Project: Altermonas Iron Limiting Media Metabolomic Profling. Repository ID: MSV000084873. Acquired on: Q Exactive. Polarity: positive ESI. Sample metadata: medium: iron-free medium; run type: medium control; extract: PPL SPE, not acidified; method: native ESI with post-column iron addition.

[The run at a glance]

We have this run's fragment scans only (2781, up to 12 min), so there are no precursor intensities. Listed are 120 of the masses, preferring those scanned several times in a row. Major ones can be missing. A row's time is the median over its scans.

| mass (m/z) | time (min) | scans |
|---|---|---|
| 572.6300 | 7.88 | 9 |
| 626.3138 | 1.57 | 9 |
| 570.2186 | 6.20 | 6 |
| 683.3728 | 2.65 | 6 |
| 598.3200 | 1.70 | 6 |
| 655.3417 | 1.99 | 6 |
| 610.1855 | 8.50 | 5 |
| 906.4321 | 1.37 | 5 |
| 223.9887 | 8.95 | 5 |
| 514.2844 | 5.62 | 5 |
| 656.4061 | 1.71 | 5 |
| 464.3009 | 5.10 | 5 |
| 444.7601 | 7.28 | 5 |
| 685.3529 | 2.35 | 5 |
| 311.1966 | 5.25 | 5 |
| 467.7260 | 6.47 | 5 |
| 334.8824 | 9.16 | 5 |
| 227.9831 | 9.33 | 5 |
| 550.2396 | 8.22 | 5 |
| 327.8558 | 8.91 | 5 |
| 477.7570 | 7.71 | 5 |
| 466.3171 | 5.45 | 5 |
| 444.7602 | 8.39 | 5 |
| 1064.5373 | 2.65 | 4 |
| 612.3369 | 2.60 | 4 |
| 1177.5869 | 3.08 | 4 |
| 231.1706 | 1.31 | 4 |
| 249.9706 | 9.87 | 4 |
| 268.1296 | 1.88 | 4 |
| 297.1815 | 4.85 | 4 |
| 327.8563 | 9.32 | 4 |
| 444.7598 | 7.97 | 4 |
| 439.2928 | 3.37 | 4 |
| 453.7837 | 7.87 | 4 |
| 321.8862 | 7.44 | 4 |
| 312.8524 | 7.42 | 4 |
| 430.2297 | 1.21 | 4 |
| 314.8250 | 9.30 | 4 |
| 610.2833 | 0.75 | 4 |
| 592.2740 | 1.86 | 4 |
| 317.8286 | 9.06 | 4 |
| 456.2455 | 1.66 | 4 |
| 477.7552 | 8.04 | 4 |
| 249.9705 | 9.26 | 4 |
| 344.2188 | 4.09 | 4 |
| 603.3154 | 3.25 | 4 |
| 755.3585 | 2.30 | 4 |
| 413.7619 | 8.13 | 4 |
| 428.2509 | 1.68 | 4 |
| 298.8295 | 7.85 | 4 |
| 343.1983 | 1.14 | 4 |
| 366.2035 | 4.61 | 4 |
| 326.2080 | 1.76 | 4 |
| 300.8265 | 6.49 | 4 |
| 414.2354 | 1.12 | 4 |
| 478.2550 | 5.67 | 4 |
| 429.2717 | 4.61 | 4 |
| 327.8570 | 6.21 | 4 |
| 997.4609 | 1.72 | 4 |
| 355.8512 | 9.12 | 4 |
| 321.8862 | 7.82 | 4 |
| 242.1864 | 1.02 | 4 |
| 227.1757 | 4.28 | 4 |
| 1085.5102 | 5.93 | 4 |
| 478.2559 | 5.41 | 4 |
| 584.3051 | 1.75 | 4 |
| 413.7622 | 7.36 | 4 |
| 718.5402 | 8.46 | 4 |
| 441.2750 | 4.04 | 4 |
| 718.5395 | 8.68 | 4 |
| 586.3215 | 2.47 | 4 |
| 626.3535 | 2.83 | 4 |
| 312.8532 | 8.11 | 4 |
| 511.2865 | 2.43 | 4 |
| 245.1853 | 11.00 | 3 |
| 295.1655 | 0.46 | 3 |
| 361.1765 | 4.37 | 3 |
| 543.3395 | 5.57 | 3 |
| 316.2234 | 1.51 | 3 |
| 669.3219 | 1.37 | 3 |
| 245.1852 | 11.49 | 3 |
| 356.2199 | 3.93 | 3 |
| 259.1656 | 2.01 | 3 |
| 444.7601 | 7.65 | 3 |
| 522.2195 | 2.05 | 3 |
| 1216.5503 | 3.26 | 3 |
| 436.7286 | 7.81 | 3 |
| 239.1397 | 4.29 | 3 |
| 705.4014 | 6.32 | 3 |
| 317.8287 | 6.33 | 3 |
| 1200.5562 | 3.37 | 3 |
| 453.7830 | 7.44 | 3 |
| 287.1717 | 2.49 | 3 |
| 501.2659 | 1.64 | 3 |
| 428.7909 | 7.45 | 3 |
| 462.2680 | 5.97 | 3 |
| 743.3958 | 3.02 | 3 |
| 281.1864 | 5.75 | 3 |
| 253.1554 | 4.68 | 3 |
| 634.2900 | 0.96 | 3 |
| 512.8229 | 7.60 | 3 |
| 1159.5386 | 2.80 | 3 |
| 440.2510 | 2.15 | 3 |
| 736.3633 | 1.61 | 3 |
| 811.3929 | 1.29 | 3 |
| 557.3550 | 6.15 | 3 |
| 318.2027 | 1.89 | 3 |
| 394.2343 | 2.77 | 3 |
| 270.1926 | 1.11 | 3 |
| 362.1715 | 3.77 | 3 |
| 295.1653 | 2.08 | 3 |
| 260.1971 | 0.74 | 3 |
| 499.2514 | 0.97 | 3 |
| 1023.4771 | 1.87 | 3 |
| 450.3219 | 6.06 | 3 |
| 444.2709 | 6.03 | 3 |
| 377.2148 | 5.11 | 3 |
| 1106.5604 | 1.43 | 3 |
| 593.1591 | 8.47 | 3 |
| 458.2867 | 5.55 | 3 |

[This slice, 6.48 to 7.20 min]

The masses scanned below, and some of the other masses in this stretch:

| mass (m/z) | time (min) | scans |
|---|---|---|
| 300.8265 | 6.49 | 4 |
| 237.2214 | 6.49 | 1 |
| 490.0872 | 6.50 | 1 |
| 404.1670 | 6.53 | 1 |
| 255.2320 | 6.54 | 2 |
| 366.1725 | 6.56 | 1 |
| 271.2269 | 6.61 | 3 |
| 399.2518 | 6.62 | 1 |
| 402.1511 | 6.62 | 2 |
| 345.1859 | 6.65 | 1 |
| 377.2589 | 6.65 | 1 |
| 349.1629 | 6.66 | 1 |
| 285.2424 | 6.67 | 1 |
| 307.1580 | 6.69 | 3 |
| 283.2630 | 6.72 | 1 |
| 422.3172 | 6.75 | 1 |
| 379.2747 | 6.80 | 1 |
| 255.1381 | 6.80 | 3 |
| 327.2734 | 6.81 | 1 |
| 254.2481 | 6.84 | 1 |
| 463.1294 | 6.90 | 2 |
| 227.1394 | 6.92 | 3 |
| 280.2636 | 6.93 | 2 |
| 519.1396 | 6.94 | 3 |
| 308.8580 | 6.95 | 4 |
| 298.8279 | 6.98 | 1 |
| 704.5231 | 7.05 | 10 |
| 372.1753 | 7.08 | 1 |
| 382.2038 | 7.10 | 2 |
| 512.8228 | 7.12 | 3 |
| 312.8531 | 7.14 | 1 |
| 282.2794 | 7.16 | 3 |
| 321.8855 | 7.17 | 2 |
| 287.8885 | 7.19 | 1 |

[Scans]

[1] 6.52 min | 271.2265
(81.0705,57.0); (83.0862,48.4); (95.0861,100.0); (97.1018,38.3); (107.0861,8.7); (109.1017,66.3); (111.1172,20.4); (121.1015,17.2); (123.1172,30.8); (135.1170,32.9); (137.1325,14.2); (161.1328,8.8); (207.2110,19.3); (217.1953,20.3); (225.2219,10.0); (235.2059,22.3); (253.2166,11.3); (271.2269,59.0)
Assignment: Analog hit: 12-Hydroxy lauric acid | O=C(O)CCCCCCCCCCCO | [M+H]+ | delta +54.0470 | +C4H6. Likely C16H30O3, observed as [M+H]+. The scaffold is a hypothesis.
Peak formulas, by exact mass:
  81.0705: C6H9+
  83.0862: C6H11+
  95.0861: C7H11+
  97.1018: C7H13+
  107.0861: C8H11+
  109.1017: C8H13+
  111.1172: C8H15+
  121.1015: C9H13+
  123.1172: C9H15+
  135.1170: C10H15+
  137.1325: C10H17+
  217.1953: C16H25+
  235.2059: C16H27O+
  253.2166: C16H29O2+
  271.2269: precursor

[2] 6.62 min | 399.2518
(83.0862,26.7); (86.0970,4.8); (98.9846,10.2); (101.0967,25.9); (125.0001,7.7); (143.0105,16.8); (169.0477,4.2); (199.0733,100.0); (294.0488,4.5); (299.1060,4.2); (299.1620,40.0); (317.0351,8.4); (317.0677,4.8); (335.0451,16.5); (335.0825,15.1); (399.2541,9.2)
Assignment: Level 3: C18H39O7P | [M+H]+ | Tri(butoxyethyl)phosphate or isomer | CCCCOCCOP(=O)(OCCOCCCC)OCCOCCCC. Belongs to Organic acids and derivatives / Organic phosphoric acids and derivatives.
Peak formulas, by exact mass:
  83.0862: C6H11+
  98.9846: H4O4P+
  101.0967: C6H13O+
  125.0001: C2H6O4P+
  143.0105: C2H8O5P+
  199.0733: C6H16O5P+
  299.1620: C12H28O6P+
  399.2541: precursor

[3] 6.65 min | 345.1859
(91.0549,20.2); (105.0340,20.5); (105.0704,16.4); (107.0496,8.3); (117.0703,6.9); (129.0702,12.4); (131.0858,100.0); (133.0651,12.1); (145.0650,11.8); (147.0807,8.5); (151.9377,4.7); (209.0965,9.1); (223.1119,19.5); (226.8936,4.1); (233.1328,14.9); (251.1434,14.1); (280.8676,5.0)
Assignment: Tentative composition C24H25O2+. Estimated probability 0.84.
Peak formulas, by exact mass:
  91.0549: C7H7+
  105.0340: C7H5O+
  105.0704: C8H9+
  107.0496: C7H7O+
  117.0703: C9H9+
  129.0702: C10H9+
  131.0858: C10H11+
  133.0651: C9H9O+
  145.0650: C10H9O+
  147.0807: C10H11O+
  209.0965: C15H13O+
  223.1119: C16H15O+
  233.1328: C18H17+
  251.1434: C18H19O+

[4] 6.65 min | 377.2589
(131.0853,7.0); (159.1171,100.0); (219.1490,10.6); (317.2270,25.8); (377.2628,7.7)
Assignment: Tentative composition C25H33N2O+. Estimated probability 0.65.
Peak formulas, by exact mass:
  131.0853: C10H11+
  159.1171: C12H15+
  219.1490: C13H19N2O+
  317.2270: C24H29+
  377.2628: precursor
Chance of each structure for C25H32N2O [M+H]+:
  1,3-bis[2-(3-prop-1-en-2-ylphenyl)propan-2-yl]urea, C=C(C)c1cccc(C(C)(C)NC(=O)NC(C)(C)c2cccc(C(=C)C)c2)c1 0.39
  none of these 0.61

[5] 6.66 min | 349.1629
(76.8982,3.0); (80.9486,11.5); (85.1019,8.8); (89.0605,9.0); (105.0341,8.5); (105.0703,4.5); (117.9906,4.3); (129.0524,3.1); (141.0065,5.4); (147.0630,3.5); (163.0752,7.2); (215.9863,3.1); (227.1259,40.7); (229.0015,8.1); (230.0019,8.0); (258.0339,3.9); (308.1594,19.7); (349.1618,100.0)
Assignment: Tentative composition C17H26NaO6+. Estimated probability 0.58.
Peak formulas, by exact mass:
  85.1019: C6H13+
  89.0605: C4H9O2+
  105.0341: C7H5O+
  105.0703: C8H9+
  129.0524: C4H10NaO3+
  163.0752: C10H11O2+
  227.1259: C10H20NaO4+
  349.1618: precursor

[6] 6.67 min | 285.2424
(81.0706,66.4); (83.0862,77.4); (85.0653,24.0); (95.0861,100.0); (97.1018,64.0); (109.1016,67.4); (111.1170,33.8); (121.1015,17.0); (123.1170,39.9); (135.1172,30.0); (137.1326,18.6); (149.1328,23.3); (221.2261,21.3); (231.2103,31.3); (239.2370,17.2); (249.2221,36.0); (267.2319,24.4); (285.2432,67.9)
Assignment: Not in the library, but it fragments like FA 16:1 offset by +30.0106 = +CH2O. So [M+H]+ of C17H32O3. The formula is firmer than the structure.
Peak formulas, by exact mass:
  81.0706: C6H9+
  83.0862: C6H11+
  85.0653: C5H9O+
  95.0861: C7H11+
  97.1018: C7H13+
  109.1016: C8H13+
  111.1170: C8H15+
  121.1015: C9H13+
  123.1170: C9H15+
  135.1172: C10H15+
  137.1326: C10H17+
  149.1328: C11H17+
  249.2221: C17H29O+
  267.2319: C17H31O2+
  285.2432: precursor

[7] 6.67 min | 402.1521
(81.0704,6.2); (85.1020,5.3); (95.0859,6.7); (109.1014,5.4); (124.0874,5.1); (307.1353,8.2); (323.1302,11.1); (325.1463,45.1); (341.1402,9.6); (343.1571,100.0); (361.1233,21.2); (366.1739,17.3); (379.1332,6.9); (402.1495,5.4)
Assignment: Low-mass fragments fit 109.1014 C8H13+, 95.0859 C7H11+, 85.1020 C6H13+, 81.0704 C6H9+. No confident formula. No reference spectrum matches.

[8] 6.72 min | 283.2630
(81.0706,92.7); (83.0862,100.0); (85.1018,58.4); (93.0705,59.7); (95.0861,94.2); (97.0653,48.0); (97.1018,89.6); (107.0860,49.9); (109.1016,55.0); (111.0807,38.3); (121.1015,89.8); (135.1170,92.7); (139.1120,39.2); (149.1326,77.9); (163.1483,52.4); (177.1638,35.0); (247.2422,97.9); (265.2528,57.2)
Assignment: The ion is C18H35O2+. Estimated probability 1.00.
Peak formulas, by exact mass:
  81.0706: C6H9+
  83.0862: C6H11+
  85.1018: C6H13+
  93.0705: C7H9+
  95.0861: C7H11+
  97.0653: C6H9O+
  97.1018: C7H13+
  107.0860: C8H11+
  109.1016: C8H13+
  111.0807: C7H11O+
  121.1015: C9H13+
  135.1170: C10H15+
  139.1120: C9H15O+
  149.1326: C11H17+
  247.2422: C18H31+
  265.2528: C18H33O+

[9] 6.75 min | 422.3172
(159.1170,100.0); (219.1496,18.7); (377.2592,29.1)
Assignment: The ion is C27H40N3O+. Estimated probability 1.00.
Peak formulas, by exact mass:
  159.1170: C12H15+
  219.1496: C13H19N2O+
  377.2592: C25H33N2O+

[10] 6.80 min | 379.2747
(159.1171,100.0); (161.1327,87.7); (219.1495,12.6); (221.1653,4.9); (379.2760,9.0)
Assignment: The ion is C25H35N2O+. Estimated probability 1.00.
Peak formulas, by exact mass:
  159.1171: C12H15+
  161.1327: C12H17+
  219.1495: C13H19N2O+
  221.1653: C13H21N2O+
  379.2760: precursor

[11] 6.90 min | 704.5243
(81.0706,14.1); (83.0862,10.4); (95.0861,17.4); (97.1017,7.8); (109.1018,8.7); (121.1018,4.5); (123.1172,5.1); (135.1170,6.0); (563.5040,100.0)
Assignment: PE 33:1, C38H74NO8P, [M+H]+; phosphatidylethanolamine by its class-specific fragments.
Peak formulas, by exact mass:
  81.0706: C6H9+
  83.0862: C6H11+
  95.0861: C7H11+
  97.1017: C7H13+
  109.1018: C8H13+
  121.1018: C9H13+
  123.1172: C9H15+
  135.1170: C10H15+
  563.5040: C36H67O4+

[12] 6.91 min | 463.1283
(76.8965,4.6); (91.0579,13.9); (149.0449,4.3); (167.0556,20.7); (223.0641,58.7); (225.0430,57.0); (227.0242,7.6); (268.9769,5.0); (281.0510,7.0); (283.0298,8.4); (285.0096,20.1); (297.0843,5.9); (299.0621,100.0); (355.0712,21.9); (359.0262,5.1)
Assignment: Likely siloxane background ion. Estimated probability 0.92.

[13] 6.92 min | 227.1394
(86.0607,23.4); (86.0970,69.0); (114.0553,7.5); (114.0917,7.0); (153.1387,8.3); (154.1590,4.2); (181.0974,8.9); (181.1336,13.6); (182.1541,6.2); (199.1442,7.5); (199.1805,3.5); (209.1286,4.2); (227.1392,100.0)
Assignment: Likely formula C11H18N2O3 ([M+H]+, ion C11H19N2O3+). Estimated probability 0.85. Class: Carboxylic acids and derivatives.
Peak formulas, by exact mass:
  86.0607: C4H8NO+
  86.0970: C5H12N+
  114.0553: C5H8NO2+
  114.0917: C6H12NO+
  153.1387: C9H17N2+
  181.0974: C9H13N2O2+
  181.1336: C10H17N2O+
  199.1442: C10H19N2O2+
  209.1286: C11H17N2O2+
  227.1392: precursor
Chance of each structure for C11H18N2O3 [M+H]+:
  cyclo(L-Leu-L-4-Hyp), CC(C)CC1NC(=O)C2CC(O)CN2C1=O 0.15
  CC(C)CC1NC(=O)C2C(O)CCN2C1=O 0.11
  CCC(C)C1NC(=O)C2CC(O)CN2C1=O 0.06
  CCC(C)C1NC(=O)C2C(O)CCN2C1=O 0.04
  CC(C)CC1N=C(O)C2CCC(O)N2C1=O 0.03
  none of these 0.61

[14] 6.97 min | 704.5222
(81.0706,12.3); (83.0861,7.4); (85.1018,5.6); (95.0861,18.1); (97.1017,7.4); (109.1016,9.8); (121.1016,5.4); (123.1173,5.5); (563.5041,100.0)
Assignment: Level 3: PE 33:1 | C38H74NO8P | [M+H]+.
Peak formulas, by exact mass:
  81.0706: C6H9+
  83.0861: C6H11+
  85.1018: C6H13+
  95.0861: C7H11+
  97.1017: C7H13+
  109.1016: C8H13+
  121.1016: C9H13+
  123.1173: C9H15+
  563.5041: C36H67O4+

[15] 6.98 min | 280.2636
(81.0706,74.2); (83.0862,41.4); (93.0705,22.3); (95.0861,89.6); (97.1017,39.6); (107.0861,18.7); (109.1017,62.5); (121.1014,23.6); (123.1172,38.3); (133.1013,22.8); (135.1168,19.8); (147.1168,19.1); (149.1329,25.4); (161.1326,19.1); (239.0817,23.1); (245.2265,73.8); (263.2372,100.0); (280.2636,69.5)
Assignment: The ion is C18H34NO+. Estimated probability 1.00. Class: Fatty Acyls.
Peak formulas, by exact mass:
  81.0706: C6H9+
  83.0862: C6H11+
  93.0705: C7H9+
  95.0861: C7H11+
  97.1017: C7H13+
  107.0861: C8H11+
  109.1017: C8H13+
  121.1014: C9H13+
  123.1172: C9H15+
  133.1013: C10H13+
  135.1168: C10H15+
  147.1168: C11H15+
  149.1329: C11H17+
  245.2265: C18H29+
  263.2372: C18H31O+
  280.2636: precursor

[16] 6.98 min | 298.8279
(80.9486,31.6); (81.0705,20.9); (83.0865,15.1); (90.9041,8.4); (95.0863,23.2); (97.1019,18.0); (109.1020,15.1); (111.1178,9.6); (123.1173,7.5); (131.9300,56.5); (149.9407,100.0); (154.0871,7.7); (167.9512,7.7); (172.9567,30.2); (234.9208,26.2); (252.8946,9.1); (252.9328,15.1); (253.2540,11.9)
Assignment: Low-mass fragments fit 97.1019 C7H13+, 95.0863 C7H11+, 81.0705 C6H9+. No confident formula. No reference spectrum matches.

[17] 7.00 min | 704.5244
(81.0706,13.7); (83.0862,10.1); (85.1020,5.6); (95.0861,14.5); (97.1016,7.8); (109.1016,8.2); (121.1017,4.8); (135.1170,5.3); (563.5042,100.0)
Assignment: PE 33:1, C38H74NO8P, [M+H]+; phosphatidylethanolamine by its class-specific fragments.
Peak formulas, by exact mass:
  81.0706: C6H9+
  83.0862: C6H11+
  85.1020: C6H13+
  95.0861: C7H11+
  97.1016: C7H13+
  109.1016: C8H13+
  121.1017: C9H13+
  135.1170: C10H15+
  563.5042: C36H67O4+

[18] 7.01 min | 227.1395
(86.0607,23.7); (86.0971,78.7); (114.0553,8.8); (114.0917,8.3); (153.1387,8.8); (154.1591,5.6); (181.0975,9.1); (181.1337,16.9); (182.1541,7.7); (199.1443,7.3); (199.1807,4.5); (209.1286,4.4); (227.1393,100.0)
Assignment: Likely formula C11H18N2O3 ([M+H]+, ion C11H19N2O3+). Estimated probability 0.85.
Peak formulas, by exact mass:
  86.0607: C4H8NO+
  86.0971: C5H12N+
  114.0553: C5H8NO2+
  114.0917: C6H12NO+
  153.1387: C9H17N2+
  181.0975: C9H13N2O2+
  181.1337: C10H17N2O+
  199.1443: C10H19N2O2+
  209.1286: C11H17N2O2+
  227.1393: precursor
Chance of each structure for C11H18N2O3 [M+H]+:
  cyclo(L-Leu-L-4-Hyp), CC(C)CC1NC(=O)C2CC(O)CN2C1=O 0.15
  CC(C)CC1NC(=O)C2C(O)CCN2C1=O 0.11
  CCC(C)C1NC(=O)C2CC(O)CN2C1=O 0.06
  CCC(C)C1NC(=O)C2C(O)CCN2C1=O 0.04
  CC(C)CC1N=C(O)C2CCC(O)N2C1=O 0.03
  none of these 0.61

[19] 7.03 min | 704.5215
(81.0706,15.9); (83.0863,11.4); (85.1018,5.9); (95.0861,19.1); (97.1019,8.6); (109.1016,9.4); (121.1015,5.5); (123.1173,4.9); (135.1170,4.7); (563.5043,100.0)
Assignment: [M+H]+ of PE 33:1, C38H74NO8P (rule-based lipid annotation).
Peak formulas, by exact mass:
  81.0706: C6H9+
  83.0863: C6H11+
  85.1018: C6H13+
  95.0861: C7H11+
  97.1019: C7H13+
  109.1016: C8H13+
  121.1015: C9H13+
  123.1173: C9H15+
  135.1170: C10H15+
  563.5043: C36H67O4+

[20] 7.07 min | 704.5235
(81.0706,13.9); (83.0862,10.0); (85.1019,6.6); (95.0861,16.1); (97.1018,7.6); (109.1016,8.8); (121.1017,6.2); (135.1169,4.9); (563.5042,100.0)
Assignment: PE 33:1, C38H74NO8P, [M+H]+; phosphatidylethanolamine by its class-specific fragments. Sum composition; the individual chains are not resolved.
Peak formulas, by exact mass:
  81.0706: C6H9+
  83.0862: C6H11+
  85.1019: C6H13+
  95.0861: C7H11+
  97.1018: C7H13+
  109.1016: C8H13+
  121.1017: C9H13+
  135.1169: C10H15+
  563.5042: C36H67O4+

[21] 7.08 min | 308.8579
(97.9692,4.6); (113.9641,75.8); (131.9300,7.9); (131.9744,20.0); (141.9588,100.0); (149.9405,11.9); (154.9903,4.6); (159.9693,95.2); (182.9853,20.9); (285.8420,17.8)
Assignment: Likely inorganic or metal-containing ion. Estimated probability 0.80.

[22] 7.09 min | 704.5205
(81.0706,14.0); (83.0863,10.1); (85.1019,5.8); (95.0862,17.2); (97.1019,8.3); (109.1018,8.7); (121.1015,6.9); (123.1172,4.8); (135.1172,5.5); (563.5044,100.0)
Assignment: Level 3: PE 33:1 | C38H74NO8P | [M+H]+.
Peak formulas, by exact mass:
  81.0706: C6H9+
  83.0863: C6H11+
  85.1019: C6H13+
  95.0862: C7H11+
  97.1019: C7H13+
  109.1018: C8H13+
  121.1015: C9H13+
  123.1172: C9H15+
  135.1172: C10H15+
  563.5044: C36H67O4+

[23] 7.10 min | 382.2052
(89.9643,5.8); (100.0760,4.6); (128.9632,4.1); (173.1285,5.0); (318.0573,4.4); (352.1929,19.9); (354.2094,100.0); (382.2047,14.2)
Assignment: Neutral losses: CO to 354.2094. Ranked ion formulas (unconfirmed): C20H32NO4S+, score 0.64. Top candidate: [M+H]+ of C20H31NO4S. Under C20H32NO4S+: peaks explained: 354.2094 C19H32NO3S+, 352.1929 C19H30NO3S+, 100.0760 C5H10NO+, 89.9643 CNO2S+. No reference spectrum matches.

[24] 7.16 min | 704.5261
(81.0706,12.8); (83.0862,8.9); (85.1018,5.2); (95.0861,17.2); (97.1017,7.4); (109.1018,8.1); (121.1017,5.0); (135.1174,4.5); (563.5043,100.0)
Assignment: phosphatidylethanolamine; PE 33:1; C38H74NO8P; [M+H]+.
Peak formulas, by exact mass:
  81.0706: C6H9+
  83.0862: C6H11+
  85.1018: C6H13+
  95.0861: C7H11+
  97.1017: C7H13+
  109.1018: C8H13+
  121.1017: C9H13+
  135.1174: C10H15+
  563.5043: C36H67O4+

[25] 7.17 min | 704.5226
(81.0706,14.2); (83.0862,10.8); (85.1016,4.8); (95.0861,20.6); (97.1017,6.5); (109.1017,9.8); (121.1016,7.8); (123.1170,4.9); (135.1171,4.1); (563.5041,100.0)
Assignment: Level 3: PE 33:1 | C38H74NO8P | [M+H]+.
Peak formulas, by exact mass:
  81.0706: C6H9+
  83.0862: C6H11+
  85.1016: C6H13+
  95.0861: C7H11+
  97.1017: C7H13+
  109.1017: C8H13+
  121.1016: C9H13+
  123.1170: C9H15+
  135.1171: C10H15+
  563.5041: C36H67O4+

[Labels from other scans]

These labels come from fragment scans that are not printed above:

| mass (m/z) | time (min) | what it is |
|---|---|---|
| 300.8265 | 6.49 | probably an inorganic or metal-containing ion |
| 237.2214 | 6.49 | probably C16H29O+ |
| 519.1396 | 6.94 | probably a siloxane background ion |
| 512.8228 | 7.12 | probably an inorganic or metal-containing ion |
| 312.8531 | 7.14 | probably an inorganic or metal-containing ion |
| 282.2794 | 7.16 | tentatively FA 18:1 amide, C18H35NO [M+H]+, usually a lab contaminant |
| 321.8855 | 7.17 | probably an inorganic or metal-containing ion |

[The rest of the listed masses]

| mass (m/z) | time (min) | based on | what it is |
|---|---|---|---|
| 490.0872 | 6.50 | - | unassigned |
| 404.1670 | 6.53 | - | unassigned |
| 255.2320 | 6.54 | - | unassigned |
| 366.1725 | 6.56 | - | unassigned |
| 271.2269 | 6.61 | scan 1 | probably C16H30O3 [M+H]+ |
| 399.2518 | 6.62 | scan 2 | tentatively Tri(butoxyethyl)phosphate or an isomer, C18H39O7P [M+H]+, usually a lab contaminant |
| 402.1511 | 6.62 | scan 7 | unassigned |
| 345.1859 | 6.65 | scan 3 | tentatively C24H25O2+ |
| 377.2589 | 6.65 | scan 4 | tentatively C25H33N2O+ |
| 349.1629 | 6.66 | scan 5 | tentatively C17H26NaO6+ |
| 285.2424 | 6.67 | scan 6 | probably C17H32O3 [M+H]+ |
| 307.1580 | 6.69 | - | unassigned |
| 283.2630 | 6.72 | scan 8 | C18H35O2+ |
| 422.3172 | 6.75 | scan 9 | C27H40N3O+ |
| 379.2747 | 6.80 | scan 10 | C25H35N2O+ |
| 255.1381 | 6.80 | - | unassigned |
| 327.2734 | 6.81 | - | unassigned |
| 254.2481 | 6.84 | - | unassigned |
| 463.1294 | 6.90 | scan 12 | probably a siloxane background ion |
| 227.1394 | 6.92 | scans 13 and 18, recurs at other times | probably C11H18N2O3 [M+H]+ (perhaps background, or a peak's tail) |
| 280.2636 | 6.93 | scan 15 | C18H34NO+ |
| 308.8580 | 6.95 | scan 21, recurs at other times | probably an inorganic or metal-containing ion (perhaps background, or a peak's tail) |
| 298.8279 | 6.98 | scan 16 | unassigned |
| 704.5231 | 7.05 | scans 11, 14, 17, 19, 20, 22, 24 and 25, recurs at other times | PE 33:1, C38H74NO8P [M+H]+ (perhaps background, or a peak's tail) |
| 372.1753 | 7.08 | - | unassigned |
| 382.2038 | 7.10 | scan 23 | unassigned |
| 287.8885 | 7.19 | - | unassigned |